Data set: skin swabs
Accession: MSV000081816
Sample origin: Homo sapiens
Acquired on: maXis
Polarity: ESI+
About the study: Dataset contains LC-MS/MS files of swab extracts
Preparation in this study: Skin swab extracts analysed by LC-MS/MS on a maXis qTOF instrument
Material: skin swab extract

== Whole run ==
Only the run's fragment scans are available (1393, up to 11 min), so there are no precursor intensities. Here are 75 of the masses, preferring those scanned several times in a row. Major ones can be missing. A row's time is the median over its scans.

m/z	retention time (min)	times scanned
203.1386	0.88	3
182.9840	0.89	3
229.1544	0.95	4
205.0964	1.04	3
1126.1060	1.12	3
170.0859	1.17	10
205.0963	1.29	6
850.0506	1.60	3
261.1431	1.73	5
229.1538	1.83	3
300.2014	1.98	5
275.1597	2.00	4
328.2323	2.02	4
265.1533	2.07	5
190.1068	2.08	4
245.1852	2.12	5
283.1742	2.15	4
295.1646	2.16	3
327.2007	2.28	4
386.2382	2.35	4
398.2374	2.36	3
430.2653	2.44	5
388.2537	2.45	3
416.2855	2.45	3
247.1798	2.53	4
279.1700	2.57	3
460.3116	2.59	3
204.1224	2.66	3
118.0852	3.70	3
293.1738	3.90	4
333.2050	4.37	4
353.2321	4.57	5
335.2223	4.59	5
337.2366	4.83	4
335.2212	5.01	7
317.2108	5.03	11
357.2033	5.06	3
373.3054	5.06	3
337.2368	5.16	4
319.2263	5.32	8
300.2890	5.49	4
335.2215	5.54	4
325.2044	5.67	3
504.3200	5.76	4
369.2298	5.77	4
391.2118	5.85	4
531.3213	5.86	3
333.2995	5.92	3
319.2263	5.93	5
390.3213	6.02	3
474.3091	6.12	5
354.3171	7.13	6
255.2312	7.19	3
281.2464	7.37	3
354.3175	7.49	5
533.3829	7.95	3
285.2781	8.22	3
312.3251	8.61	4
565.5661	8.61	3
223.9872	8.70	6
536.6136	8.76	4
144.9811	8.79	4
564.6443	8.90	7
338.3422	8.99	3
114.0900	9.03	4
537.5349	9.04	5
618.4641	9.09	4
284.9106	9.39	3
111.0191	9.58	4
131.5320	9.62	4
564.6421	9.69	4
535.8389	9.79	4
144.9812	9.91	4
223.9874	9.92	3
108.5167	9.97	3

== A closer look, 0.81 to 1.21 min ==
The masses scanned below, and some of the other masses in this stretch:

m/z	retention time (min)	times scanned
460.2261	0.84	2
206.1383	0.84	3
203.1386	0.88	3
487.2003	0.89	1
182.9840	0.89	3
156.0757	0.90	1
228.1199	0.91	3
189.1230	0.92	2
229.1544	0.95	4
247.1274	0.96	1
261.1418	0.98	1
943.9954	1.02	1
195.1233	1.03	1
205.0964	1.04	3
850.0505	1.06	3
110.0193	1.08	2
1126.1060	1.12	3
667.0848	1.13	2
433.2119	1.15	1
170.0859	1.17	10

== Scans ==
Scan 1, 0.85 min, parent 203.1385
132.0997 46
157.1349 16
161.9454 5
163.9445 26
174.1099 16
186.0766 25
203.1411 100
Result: The ion is C9H19N2O3+. This scan alone may not settle the call.

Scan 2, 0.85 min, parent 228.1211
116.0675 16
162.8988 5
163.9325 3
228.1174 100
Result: The ion is C9H19NNaO4+. Another ion of the same compound would help confirm this.

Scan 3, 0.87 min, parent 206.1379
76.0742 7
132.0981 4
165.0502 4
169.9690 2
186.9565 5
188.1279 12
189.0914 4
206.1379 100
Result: [M+H]+ of C9H19NO4; best candidate, uncertain: Dexpanthenol, CC(C)(CO)C(O)C(=O)NCCCO. Confidence 0.61.
Candidates for C9H19NO4 [M+H]+, with the chance of each:
- 0.61 Dexpanthenol, CC(C)(CO)C(O)C(=O)NCCCO
- 0.39 none of these
Peaks:
- 206.1379 C9H20NO4+ precursor
- 188.1279 C9H18NO3+ (H2O lost)
- 76.0742 C3H10NO+

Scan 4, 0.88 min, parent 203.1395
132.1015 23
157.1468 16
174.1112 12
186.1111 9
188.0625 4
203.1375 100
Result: Ion C9H19N2O3+, likely [M+H]+ of C9H18N2O3; structure open. Confidence 0.95.
Peaks:
- 203.1375 C9H19N2O3+ precursor
- 186.1111 C9H16NO3+ (NH3 lost)
- 174.1112 C8H16NO3+ (CH3N lost)
- 132.1015 C6H14NO2+ (C3H5NO lost)

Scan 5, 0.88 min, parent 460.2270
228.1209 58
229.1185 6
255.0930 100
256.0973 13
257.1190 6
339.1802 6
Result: Candidate ion formulas, none certain: C24H34N3O4S+ 0.18.

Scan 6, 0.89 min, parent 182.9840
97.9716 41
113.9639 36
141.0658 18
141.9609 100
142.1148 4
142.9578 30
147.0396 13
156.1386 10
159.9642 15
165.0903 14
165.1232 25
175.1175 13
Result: Reads as inorganic or metal-containing ion. This scan alone may not settle the call. Confidence 0.78.

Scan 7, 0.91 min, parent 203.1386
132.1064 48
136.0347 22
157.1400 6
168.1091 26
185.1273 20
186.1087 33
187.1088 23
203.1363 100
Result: Ion C9H19N2O3+, likely [M+H]+ of C9H18N2O3; structure open.

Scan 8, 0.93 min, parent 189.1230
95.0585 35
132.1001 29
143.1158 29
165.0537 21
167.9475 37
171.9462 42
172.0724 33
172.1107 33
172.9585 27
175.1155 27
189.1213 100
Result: The ion is C8H17N2O3+. This scan alone may not settle the call.

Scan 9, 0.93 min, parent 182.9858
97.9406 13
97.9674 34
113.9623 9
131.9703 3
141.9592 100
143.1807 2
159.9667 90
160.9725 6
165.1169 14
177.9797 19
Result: Reads as inorganic or metal-containing ion. Confidence 0.80.

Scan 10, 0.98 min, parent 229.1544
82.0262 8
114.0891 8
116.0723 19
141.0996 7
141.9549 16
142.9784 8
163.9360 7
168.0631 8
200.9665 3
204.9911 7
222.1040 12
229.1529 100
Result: The ion is C11H21N2O3+. This scan alone may not settle the call.

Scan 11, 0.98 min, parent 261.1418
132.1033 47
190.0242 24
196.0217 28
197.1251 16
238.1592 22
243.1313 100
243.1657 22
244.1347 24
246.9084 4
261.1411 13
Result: Tentatively gamma-Glutamylleucine, CC(C)CC(NC(=O)CCC(N)C(=O)O)C(=O)O or a related isomer (C11H20N2O5, [M+H]+). This scan alone may not settle the call. Confidence 0.53.
Peaks:
- 261.1411 C11H21N2O5+ precursor
- 243.1313 C11H19N2O4+ (H2O lost)
- 132.1033 C6H14NO2+

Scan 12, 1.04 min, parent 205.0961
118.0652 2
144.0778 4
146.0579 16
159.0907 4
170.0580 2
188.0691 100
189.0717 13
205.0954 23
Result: Likely Tryptophan, NC(Cc1c[nH]c2ccccc12)C(=O)O (C11H12N2O2, [M+H]+). Confidence 0.83. Class: Indoles and derivatives.
Candidates for C11H12N2O2 [M+H]+, with the chance of each:
- 0.83 Tryptophan, NC(Cc1c[nH]c2ccccc12)C(=O)O
- 0.17 none of these
Peaks:
- 205.0954 C11H13N2O2+ precursor
- 188.0691 C11H10NO2+ (NH3 lost)
- 146.0579 C9H8NO+ (C2H5NO lost)

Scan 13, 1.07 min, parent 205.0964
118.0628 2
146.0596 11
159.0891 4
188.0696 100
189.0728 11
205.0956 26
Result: Likely Tryptophan, NC(Cc1c[nH]c2ccccc12)C(=O)O (C11H12N2O2, [M+H]+). Confidence 0.83. Class: Indoles and derivatives.
Candidates for C11H12N2O2 [M+H]+, with the chance of each:
- 0.83 Tryptophan, NC(Cc1c[nH]c2ccccc12)C(=O)O
- 0.17 none of these
Peaks:
- 205.0956 C11H13N2O2+ precursor
- 188.0696 C11H10NO2+ (NH3 lost)
- 146.0596 C9H8NO+ (C2H5NO lost)

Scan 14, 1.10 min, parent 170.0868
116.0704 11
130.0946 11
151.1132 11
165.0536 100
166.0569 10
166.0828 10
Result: Not annotated.

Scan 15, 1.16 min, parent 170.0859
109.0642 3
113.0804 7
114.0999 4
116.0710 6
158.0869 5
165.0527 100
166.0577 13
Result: No confident match or formula.

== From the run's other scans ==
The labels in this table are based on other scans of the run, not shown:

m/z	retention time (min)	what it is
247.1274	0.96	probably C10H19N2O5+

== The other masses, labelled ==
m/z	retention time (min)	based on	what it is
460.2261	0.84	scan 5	unlabelled
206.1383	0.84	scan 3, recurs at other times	tentatively Dexpanthenol, C9H19NO4 [M+H]+ (perhaps background, or a peak's tail)
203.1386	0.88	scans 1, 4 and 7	probably C9H18N2O3 [M+H]+
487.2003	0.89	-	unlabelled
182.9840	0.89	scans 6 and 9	probably an inorganic or metal-containing ion
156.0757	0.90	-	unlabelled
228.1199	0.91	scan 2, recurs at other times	probably C9H19NNaO4+ (perhaps background, or a peak's tail)
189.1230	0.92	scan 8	probably C8H17N2O3+
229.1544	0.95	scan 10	probably C11H21N2O3+
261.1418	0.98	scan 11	tentatively gamma-Glutamylleucine or an isomer, C11H20N2O5 [M+H]+
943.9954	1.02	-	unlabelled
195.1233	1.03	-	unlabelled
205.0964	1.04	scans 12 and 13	likely Tryptophan, C11H12N2O2 [M+H]+
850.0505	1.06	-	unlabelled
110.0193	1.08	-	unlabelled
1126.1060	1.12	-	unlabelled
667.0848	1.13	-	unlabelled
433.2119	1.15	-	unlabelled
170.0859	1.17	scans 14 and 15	unlabelled